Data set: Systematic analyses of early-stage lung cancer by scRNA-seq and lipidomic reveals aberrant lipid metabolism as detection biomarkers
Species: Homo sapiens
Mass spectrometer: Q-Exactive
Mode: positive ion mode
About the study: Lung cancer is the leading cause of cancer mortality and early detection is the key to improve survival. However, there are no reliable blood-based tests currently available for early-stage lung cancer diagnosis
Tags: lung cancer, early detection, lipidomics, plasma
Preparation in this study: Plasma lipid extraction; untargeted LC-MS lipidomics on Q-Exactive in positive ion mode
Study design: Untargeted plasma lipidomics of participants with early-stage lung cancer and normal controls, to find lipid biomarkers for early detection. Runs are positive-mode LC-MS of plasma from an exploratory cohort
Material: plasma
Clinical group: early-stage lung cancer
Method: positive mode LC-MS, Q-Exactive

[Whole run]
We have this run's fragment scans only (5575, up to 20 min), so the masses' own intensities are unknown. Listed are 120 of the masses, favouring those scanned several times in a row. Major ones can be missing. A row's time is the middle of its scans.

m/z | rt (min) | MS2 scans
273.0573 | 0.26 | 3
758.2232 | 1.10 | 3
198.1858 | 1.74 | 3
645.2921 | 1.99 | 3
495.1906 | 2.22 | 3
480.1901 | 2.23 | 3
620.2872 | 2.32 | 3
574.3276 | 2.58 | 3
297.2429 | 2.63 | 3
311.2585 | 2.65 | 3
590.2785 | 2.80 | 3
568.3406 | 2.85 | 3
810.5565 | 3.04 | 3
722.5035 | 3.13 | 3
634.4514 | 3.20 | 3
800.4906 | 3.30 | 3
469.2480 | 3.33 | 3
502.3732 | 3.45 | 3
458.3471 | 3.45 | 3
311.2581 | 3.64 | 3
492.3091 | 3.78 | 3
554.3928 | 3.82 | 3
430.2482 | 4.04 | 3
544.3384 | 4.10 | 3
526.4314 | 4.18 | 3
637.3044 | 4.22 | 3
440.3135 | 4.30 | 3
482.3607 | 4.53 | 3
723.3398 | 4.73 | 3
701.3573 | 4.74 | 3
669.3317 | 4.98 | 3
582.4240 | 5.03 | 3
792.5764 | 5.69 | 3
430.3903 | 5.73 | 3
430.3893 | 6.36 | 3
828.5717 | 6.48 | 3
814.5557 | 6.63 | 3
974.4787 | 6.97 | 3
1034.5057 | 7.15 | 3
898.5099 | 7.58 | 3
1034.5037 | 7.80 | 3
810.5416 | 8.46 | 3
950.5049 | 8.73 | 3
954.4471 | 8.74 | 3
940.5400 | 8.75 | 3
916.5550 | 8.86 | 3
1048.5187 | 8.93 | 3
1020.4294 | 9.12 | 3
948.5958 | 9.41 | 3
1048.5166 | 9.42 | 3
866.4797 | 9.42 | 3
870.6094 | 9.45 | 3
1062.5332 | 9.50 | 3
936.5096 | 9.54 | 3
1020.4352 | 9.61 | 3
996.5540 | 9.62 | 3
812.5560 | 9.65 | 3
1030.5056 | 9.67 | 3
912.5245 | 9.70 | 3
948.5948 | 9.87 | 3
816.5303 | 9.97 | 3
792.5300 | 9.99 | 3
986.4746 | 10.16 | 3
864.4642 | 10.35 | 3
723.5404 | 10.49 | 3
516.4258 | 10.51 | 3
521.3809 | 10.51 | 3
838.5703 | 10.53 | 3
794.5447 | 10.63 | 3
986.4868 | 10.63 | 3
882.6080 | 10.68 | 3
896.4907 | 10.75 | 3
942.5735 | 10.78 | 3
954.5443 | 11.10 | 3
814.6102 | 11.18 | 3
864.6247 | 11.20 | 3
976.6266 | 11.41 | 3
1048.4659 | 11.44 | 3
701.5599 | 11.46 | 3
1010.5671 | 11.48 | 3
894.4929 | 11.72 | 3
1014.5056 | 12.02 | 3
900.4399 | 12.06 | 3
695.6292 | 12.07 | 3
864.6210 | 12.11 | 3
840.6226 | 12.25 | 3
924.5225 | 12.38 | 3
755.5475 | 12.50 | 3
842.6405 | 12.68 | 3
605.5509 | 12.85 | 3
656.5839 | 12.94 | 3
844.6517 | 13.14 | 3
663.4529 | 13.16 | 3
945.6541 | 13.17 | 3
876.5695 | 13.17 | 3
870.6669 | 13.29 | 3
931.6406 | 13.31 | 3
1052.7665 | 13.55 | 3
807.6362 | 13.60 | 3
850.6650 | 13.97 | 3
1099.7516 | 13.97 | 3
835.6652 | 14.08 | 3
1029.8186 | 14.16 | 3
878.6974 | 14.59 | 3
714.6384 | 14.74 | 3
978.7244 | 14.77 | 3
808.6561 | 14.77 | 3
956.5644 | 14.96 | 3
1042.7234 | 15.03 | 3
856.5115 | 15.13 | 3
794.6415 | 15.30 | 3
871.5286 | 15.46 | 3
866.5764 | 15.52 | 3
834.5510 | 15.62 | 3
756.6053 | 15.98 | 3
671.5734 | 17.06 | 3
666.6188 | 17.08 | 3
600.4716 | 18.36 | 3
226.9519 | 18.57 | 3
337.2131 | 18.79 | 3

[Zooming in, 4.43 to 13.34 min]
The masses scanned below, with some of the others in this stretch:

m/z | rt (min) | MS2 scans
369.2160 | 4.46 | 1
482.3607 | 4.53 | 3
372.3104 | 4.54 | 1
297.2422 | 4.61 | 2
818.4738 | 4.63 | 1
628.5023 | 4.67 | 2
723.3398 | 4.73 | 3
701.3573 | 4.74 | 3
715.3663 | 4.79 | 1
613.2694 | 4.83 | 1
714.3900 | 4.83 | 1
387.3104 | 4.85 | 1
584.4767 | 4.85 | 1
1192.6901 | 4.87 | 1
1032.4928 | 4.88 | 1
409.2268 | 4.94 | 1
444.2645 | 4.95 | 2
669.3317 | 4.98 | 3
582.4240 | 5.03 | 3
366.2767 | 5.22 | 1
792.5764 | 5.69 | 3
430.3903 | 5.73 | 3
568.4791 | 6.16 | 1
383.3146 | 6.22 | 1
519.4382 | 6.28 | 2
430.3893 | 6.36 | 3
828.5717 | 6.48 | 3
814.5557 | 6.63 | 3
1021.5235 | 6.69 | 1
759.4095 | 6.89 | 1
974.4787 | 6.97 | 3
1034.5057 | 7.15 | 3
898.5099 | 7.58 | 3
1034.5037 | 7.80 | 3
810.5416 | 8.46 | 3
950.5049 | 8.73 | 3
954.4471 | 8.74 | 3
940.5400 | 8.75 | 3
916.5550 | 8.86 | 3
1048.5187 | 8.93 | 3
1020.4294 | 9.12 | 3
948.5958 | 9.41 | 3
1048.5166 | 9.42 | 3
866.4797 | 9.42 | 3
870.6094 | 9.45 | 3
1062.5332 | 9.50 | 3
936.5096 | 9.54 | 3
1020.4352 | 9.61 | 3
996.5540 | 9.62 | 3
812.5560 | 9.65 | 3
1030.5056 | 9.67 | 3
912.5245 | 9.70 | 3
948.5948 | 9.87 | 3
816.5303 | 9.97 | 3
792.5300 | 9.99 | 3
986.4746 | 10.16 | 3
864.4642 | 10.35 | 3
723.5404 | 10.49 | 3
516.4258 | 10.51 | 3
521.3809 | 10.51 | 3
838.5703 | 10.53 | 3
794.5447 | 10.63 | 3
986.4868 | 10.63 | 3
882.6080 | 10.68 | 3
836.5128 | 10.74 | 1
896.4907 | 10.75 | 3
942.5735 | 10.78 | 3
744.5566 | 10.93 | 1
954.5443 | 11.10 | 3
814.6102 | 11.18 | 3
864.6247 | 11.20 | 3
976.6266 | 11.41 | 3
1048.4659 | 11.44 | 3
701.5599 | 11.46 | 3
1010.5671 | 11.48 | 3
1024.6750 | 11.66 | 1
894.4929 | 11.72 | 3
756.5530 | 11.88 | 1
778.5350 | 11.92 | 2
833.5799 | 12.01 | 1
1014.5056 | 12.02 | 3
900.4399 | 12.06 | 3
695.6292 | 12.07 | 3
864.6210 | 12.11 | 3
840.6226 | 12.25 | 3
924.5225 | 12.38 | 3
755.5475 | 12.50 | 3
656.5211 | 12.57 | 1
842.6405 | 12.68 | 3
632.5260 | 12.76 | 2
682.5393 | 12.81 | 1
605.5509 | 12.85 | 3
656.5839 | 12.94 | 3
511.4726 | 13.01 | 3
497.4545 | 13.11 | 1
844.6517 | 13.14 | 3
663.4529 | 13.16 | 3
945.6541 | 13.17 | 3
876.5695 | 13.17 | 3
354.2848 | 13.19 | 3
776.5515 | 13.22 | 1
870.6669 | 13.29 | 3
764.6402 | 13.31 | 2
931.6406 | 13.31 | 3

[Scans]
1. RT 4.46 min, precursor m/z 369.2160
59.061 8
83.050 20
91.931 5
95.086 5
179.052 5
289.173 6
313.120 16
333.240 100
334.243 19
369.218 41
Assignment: C19H35ClNaO3+; most likely C19H35ClO3 as [M+Na]+. No structure assigned.
Peak assignments: 369.218 C19H35ClNaO3+ (precursor) | 333.240 C19H34NaO3+ (loss of HCl) | 95.086 C7H11+ | 83.050 C5H7O+

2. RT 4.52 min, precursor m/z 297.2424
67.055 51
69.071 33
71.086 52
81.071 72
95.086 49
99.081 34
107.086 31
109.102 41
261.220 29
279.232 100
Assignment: A weak lead: FA 18:2;O, C18H32O3, [M+H]+.
Peak assignments: 279.232 C18H31O2+ (loss of H2O) | 109.102 C8H13+ | 107.086 C8H11+ | 99.081 C6H11O+ | 95.086 C7H11+ | 81.071 C6H9+ | 71.086 C5H11+ | 69.071 C5H9+ | 67.055 C5H7+

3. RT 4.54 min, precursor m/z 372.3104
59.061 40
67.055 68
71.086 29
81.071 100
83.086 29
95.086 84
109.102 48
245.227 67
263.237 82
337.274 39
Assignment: The ion is C21H42NO4+.
Peak assignments: 337.274 C21H37O3+ (loss of H2O + NH3) | 263.237 C18H31O+ | 245.227 C18H29+ | 109.102 C8H13+ | 95.086 C7H11+ | 83.086 C6H11+ | 81.071 C6H9+ | 71.086 C5H11+ | 67.055 C5H7+

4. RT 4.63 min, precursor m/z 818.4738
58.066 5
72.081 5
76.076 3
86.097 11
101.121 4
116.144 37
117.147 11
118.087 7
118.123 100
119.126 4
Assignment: Fragments with one fitting formula: 118.123 C6H16NO+, 118.087 C5H12NO2+, 116.144 C7H18N+, 86.097 C5H12N+, 72.081 C4H10N+. No confident formula. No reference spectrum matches.

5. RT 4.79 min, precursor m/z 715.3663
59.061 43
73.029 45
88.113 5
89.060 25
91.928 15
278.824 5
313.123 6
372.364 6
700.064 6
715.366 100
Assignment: Fragments with one fitting formula: 89.060 C4H9O2+, 88.113 C5H14N+, 73.029 C3H5O2+, 59.061 C2H7N2+. No confident formula. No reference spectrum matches.

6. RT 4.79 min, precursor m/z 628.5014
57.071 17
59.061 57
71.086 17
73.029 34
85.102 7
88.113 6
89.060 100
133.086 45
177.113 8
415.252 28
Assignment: Fragments with one fitting formula: 89.060 C4H9O2+, 88.113 C5H14N+, 85.102 C6H13+, 73.029 C3H5O2+, 71.086 C5H11+, 59.061 C2H7N2+, 57.071 C4H9+. No confident formula. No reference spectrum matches.

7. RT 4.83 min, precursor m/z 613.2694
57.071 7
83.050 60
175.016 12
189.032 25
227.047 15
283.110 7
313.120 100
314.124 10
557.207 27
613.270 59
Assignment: Neutral losses: C4H8 to 557.207. Fragments with one fitting formula: 57.071 C4H9+. No confident formula. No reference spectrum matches.

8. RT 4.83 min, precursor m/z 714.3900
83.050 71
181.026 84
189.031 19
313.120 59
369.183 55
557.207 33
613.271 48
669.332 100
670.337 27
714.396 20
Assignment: Neutral losses: C2H7N to 669.332. No confident formula. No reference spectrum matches.

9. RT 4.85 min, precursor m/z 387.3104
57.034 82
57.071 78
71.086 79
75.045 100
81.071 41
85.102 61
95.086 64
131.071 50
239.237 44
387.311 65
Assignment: C22H43O5+; most likely C22H42O5 as [M+H]+. No structure assigned.
Peak assignments: 387.311 C22H43O5+ (precursor) | 239.237 C16H31O+ | 131.071 C6H11O3+ | 95.086 C7H11+ | 85.102 C6H13+ | 81.071 C6H9+ | 75.045 C3H7O2+ | 71.086 C5H11+ | 57.071 C4H9+ | 57.034 C3H5O+

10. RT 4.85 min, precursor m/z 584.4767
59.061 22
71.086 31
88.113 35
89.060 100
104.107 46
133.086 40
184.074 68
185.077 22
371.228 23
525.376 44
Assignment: Fragments with one fitting formula: 104.107 C5H14NO+, 89.060 C4H9O2+, 88.113 C5H14N+, 71.086 C5H11+, 59.061 C2H7N2+. No confident formula. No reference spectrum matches.

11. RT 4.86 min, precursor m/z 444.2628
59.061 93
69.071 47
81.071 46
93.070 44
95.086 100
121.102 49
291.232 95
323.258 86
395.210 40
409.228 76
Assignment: Neutral losses: H2O + NH3 to 409.228. Fragments with one fitting formula: 121.102 C9H13+, 95.086 C7H11+, 93.070 C7H9+, 81.071 C6H9+, 69.071 C5H9+, 59.061 C2H7N2+. No confident formula. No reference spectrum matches.

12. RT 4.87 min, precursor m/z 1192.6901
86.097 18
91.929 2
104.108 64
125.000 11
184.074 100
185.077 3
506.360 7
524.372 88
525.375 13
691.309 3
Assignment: Fragments with one fitting formula: 104.108 C5H14NO+, 86.097 C5H12N+. No confident formula. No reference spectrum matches.

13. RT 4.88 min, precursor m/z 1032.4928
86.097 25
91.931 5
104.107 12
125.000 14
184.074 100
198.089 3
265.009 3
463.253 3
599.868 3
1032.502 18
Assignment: Fragments with one fitting formula: 104.107 C5H14NO+, 86.097 C5H12N+. No confident formula. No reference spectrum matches.

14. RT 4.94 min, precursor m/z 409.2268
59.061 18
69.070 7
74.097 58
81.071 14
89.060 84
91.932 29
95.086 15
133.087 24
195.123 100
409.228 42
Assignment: Fragments with one fitting formula: 95.086 C7H11+, 89.060 C4H9O2+, 81.071 C6H9+, 74.097 C4H12N+, 69.070 C5H9+, 59.061 C2H7N2+. No confident formula. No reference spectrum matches.

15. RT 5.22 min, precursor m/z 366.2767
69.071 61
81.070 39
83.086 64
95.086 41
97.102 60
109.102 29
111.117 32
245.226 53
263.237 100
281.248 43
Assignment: C19H41ClNO3+; most likely C19H37ClO3 as [M+NH4]+. No structure assigned. This ion alone may not settle the call.
Peak assignments: 111.117 C8H15+ | 109.102 C8H13+ | 97.102 C7H13+ | 95.086 C7H11+ | 83.086 C6H11+ | 81.070 C6H9+ | 69.071 C5H9+

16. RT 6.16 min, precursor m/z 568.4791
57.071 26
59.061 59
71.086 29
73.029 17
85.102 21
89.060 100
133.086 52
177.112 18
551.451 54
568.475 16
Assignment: Tentatively CCCCCCCCCCCCCCCCOCCOCCOCCOCCOCCOCCOCCO or a related isomer (C30H62O8, [M+NH4]+).
Peak assignments: 568.475 C30H66NO8+ (precursor) | 551.451 C30H63O8+ (loss of NH3) | 85.102 C6H13+ | 73.029 C3H5O2+ | 71.086 C5H11+ | 57.071 C4H9+

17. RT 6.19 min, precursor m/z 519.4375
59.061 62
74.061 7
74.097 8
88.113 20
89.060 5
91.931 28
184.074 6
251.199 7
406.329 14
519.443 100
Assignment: The ion is C31H60NaO4+. This ion alone may not settle the call.

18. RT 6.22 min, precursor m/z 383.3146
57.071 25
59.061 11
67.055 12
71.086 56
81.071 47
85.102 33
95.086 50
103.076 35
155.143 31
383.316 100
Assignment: Tentative composition C23H43O4+.
Peak assignments: 383.316 C23H43O4+ (precursor) | 155.143 C10H19O+ | 103.076 C5H11O2+ | 95.086 C7H11+ | 85.102 C6H13+ | 81.071 C6H9+ | 71.086 C5H11+ | 67.055 C5H7+ | 57.071 C4H9+

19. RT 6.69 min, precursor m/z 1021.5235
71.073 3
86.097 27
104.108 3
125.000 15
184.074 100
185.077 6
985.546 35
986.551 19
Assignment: Neutral losses: HCl to 985.546. Fragments with one fitting formula: 86.097 C5H12N+. No confident formula. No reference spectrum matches.

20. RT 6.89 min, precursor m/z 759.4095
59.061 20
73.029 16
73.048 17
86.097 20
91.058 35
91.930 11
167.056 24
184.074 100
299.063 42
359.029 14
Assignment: Fragments with one fitting formula: 86.097 C5H12N+, 73.029 C3H5O2+, 59.061 C2H7N2+. No confident formula. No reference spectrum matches.

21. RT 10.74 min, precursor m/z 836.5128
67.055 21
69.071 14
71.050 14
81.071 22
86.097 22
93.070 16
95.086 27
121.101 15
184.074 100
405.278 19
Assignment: Fragments with one fitting formula: 121.101 C9H13+, 95.086 C7H11+, 93.070 C7H9+, 86.097 C5H12N+, 81.071 C6H9+, 69.071 C5H9+, 67.055 C5H7+. No confident formula. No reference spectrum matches.

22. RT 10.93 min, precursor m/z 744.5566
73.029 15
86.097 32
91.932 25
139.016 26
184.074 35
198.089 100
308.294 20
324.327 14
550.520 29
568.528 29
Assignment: C41H79NO8P+; most likely C41H78NO8P as [M+H]+. No structure assigned. A better scan would help confirm this.
Peak assignments: 550.520 C35H68NO3+ | 324.327 C21H42NO+ | 308.294 C20H38NO+ | 198.089 C6H17NO4P+ | 139.016 C3H8O4P+ | 86.097 C5H12N+ | 73.029 C3H5O2+

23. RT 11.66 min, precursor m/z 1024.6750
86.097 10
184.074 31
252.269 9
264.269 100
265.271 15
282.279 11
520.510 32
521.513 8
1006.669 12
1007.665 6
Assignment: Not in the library, but it fragments like Hex2Cer 34:1;O2 offset by +162.0528 = +C6H10O5. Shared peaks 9, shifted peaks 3. So [M+H]+ of C52H97NO18. The link is tentative.
Peak assignments: 1006.669 C52H96NO17+ (loss of H2O) | 282.279 C18H36NO+ | 264.269 C18H34N+ | 252.269 C17H34N+

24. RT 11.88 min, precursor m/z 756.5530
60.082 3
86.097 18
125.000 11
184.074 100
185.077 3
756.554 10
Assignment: PC 34:3, C42H78NO8P, [M+H]+; phosphatidylcholine by its class-specific fragments.
Peak assignments: 756.554 C42H79NO8P+ (precursor) | 125.000 C2H6O4P+ | 86.097 C5H12N+

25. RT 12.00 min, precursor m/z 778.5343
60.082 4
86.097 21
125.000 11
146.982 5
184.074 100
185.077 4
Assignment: Comes out with scan 24, and together they fit one molecule, C42H78NO8P, as [M+H]+ there and [M+Na]+ here. From this scan alone: C44H77NO8P+; most likely C44H76NO8P as [M+H]+. No structure assigned.
Peak assignments: 125.000 C2H6O4P+ | 86.097 C5H12N+

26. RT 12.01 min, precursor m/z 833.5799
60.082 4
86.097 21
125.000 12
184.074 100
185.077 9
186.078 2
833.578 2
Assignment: Tentative composition C47H82N2O8P+. This ion alone may not settle the call.
Peak assignments: 833.578 C47H82N2O8P+ (precursor) | 125.000 C2H6O4P+ | 86.097 C5H12N+ | 60.082 C3H10N+

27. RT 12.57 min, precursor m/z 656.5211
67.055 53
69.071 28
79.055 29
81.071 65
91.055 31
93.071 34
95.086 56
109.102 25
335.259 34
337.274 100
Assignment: diacylglycerol; DG 38:7; C41H66O5; [M+NH4]+.
Peak assignments: 337.274 C21H37O3+ | 335.259 C21H35O3+ | 109.102 C8H13+ | 95.086 C7H11+ | 93.071 C7H9+ | 91.055 C7H7+ | 81.071 C6H9+ | 79.055 C6H7+ | 69.071 C5H9+ | 67.055 C5H7+

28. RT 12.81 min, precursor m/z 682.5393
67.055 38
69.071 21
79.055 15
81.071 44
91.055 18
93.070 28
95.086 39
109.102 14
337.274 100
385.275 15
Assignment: [M+NH4]+ of DG 18:2_22:6, C43H68O5 (rule-based lipid annotation). Chain lengths come from the fragments; sn-positions and double-bond positions are open.
Peak assignments: 385.275 C25H37O3+ | 337.274 C21H37O3+ | 109.102 C8H13+ | 95.086 C7H11+ | 93.070 C7H9+ | 91.055 C7H7+ | 81.071 C6H9+ | 79.055 C6H7+ | 69.071 C5H9+ | 67.055 C5H7+

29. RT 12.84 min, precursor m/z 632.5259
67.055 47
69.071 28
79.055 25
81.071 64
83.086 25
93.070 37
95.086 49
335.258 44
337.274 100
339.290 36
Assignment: diacylglycerol; DG 36:5; C39H66O5; [M+NH4]+.
Peak assignments: 339.290 C21H39O3+ | 337.274 C21H37O3+ | 335.258 C21H35O3+ | 95.086 C7H11+ | 93.070 C7H9+ | 83.086 C6H11+ | 81.071 C6H9+ | 79.055 C6H7+ | 69.071 C5H9+ | 67.055 C5H7+

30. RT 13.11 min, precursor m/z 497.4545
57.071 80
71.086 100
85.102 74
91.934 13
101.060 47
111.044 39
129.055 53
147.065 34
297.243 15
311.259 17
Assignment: The ion is C31H61O4+. Class: Fatty Acyls.
Peak assignments: 311.259 C19H35O3+ | 297.243 C18H33O3+ | 147.065 C6H11O4+ | 129.055 C6H9O3+ | 111.044 C6H7O2+ | 101.060 C5H9O2+ | 85.102 C6H13+ | 71.086 C5H11+ | 57.071 C4H9+

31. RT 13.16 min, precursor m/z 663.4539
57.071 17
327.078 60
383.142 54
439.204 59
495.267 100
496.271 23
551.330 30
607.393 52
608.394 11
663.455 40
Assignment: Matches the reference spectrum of Tris(2,4-di-tert-butylphenyl)phosphate. Formula C42H63O4P, ion [M+H]+, structure CC(C)(C)c1ccc(OP(=O)(Oc2ccc(C(C)(C)C)cc2C(C)(C)C)Oc2ccc(C(C)(C)C)cc2C(C)(C)C)c(C(C)(C)C)c1. Compound class: Organic acids and derivatives > Organic phosphoric acids and derivatives.
Peak assignments: 663.455 C42H64O4P+ (precursor) | 607.393 C38H56O4P+ (loss of C4H8) | 551.330 C34H48O4P+ | 495.267 C30H40O4P+ | 439.204 C26H32O4P+ | 383.142 C22H24O4P+ | 327.078 C18H16O4P+

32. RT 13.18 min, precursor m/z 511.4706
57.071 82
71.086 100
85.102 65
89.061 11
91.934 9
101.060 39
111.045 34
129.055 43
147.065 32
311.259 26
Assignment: The ion is C32H63O4+. Class: Fatty Acyls.
Peak assignments: 311.259 C19H35O3+ | 147.065 C6H11O4+ | 129.055 C6H9O3+ | 111.045 C6H7O2+ | 101.060 C5H9O2+ | 85.102 C6H13+ | 71.086 C5H11+ | 57.071 C4H9+

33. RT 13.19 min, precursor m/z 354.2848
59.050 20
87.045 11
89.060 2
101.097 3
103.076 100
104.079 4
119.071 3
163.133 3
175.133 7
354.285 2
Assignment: C17H40NO6+; most likely C17H36O6 as [M+NH4]+. No structure assigned. Class: Organooxygen compounds.
Peak assignments: 354.285 C17H40NO6+ (precursor) | 175.133 C9H19O3+ | 103.076 C5H11O2+ | 87.045 C4H7O2+ | 59.050 C3H7O+
Structure candidates for C17H36O6 [M+NH4]+, most likely first: 0.42 CCCCOCCOCCOCOCCOCCOCCCC | 0.58 something else

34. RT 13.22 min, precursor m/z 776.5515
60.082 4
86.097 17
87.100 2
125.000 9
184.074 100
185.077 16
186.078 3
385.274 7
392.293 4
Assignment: Tentative composition C45H79NO7P+.
Peak assignments: 125.000 C2H6O4P+ | 86.097 C5H12N+

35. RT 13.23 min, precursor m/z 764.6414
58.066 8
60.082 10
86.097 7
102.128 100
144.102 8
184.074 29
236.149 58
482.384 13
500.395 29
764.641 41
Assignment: [M+H]+ of DGTS 36:2, C46H85NO7 (rule-based lipid annotation).
Peak assignments: 764.641 C46H86NO7+ (precursor) | 500.395 C28H54NO6+ | 482.384 C28H52NO5+ | 236.149 C10H22NO5+ | 144.102 C7H14NO2+ | 102.128 C6H16N+ | 58.066 C3H8N+

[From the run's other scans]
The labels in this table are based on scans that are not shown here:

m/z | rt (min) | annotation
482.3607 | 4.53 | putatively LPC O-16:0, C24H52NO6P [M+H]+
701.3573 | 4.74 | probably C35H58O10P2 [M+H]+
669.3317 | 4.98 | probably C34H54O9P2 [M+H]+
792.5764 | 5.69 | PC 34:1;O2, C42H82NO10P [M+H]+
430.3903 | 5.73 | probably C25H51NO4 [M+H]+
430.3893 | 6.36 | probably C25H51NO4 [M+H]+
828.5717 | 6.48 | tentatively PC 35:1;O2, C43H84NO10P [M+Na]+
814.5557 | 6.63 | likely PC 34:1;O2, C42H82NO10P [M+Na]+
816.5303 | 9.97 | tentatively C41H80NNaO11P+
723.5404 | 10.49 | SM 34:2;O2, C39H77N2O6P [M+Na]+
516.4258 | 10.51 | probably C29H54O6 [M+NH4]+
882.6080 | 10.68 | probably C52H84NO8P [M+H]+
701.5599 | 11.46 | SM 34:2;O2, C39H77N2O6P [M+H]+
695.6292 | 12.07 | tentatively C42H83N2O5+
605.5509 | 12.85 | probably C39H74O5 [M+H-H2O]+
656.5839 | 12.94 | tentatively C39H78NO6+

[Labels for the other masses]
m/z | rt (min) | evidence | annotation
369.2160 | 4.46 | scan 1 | probably C19H35ClO3 [M+Na]+
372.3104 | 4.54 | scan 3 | C21H42NO4+
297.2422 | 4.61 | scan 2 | tentatively FA 18:2;O, C18H32O3 [M+H]+
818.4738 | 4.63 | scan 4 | unassigned
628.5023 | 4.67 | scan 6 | unassigned
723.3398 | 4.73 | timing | probably [M+Na]+ of the molecule that gives 701.3573 (C35H58O10P2)
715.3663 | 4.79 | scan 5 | unassigned
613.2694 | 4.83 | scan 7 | unassigned
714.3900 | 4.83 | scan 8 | unassigned
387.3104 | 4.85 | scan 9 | probably C22H42O5 [M+H]+
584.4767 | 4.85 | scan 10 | unassigned
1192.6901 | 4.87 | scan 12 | unassigned
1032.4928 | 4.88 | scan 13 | unassigned
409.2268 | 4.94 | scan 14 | unassigned
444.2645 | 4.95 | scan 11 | unassigned
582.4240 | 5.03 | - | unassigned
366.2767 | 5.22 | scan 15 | probably C19H37ClO3 [M+NH4]+
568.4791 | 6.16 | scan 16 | tentatively CCCCCCCCCCCCCCCCOCCOCCOCCOCCOCCOCCOCCO or an isomer, C30H62O8 [M+NH4]+, usually a lab contaminant
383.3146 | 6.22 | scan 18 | tentatively C23H43O4+
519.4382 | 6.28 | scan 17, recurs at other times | probably C31H60NaO4+ (perhaps background, or a peak's tail)
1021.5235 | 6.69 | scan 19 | unassigned
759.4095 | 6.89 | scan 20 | unassigned
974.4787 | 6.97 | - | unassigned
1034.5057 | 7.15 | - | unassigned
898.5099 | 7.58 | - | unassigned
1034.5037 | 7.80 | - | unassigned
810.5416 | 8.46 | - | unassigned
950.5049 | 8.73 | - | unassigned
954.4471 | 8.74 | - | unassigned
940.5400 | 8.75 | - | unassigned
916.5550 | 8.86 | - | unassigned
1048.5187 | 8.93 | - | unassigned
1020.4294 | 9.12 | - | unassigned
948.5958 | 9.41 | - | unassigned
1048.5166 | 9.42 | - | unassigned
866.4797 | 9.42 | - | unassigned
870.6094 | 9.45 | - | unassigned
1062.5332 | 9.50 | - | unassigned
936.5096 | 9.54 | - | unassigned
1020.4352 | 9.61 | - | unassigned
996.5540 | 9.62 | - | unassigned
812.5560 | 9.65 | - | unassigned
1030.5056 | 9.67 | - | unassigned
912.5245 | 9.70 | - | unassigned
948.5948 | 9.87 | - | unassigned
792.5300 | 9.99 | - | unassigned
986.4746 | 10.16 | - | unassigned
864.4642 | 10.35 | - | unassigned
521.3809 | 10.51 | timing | probably [M+Na]+ of the molecule that gives 516.4258 (C29H54O6)
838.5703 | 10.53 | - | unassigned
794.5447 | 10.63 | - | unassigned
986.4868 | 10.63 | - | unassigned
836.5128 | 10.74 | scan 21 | unassigned
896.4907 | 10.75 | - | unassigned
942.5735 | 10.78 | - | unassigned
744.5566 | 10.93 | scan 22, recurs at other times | probably C41H78NO8P [M+H]+ (perhaps background, or a peak's tail)
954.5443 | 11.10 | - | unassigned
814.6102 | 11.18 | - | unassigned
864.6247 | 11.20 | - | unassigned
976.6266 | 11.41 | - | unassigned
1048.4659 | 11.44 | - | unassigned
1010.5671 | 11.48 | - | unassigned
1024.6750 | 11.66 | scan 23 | probably C52H97NO18 [M+H]+
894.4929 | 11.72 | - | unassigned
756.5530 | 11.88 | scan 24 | PC 34:3, C42H78NO8P [M+H]+
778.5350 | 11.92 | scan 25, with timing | probably C44H76NO8P [M+H]+, though it may just be [M+Na]+ of the molecule that gives 756.5530 (PC 34:3)
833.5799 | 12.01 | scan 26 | tentatively C47H82N2O8P+
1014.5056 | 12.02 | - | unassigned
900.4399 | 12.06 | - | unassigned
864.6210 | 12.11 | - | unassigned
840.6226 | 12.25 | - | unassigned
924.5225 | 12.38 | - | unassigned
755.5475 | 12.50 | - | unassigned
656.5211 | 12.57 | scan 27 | DG 38:7, C41H66O5 [M+NH4]+
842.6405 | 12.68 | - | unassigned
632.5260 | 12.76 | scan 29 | DG 36:5, C39H66O5 [M+NH4]+
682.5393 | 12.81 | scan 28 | DG 18:2_22:6, C43H68O5 [M+NH4]+
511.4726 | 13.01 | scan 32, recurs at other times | C32H63O4+ (perhaps background, or a peak's tail)
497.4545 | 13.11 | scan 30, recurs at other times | C31H61O4+ (perhaps background, or a peak's tail)
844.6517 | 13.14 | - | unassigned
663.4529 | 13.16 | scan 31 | putatively Tris(2,4-di-tert-butylphenyl)phosphate, C42H63O4P [M+H]+, usually a lab contaminant
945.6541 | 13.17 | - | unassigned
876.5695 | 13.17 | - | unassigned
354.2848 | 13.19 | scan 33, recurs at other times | probably C17H36O6 [M+NH4]+ (perhaps background, or a peak's tail)
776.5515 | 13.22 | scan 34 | tentatively C45H79NO7P+
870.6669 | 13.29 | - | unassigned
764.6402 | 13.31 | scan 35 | DGTS 36:2, C46H85NO7 [M+H]+
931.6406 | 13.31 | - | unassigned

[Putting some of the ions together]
- At 4.74 min, 2 masses probably come from one molecule, C35H58O10P2: 701.3573 [M+H]+ and 723.3398 [M+Na]+.
- At 10.51 min, 2 masses probably come from one molecule, C29H54O6: 516.4258 [M+NH4]+ and 521.3809 [M+Na]+.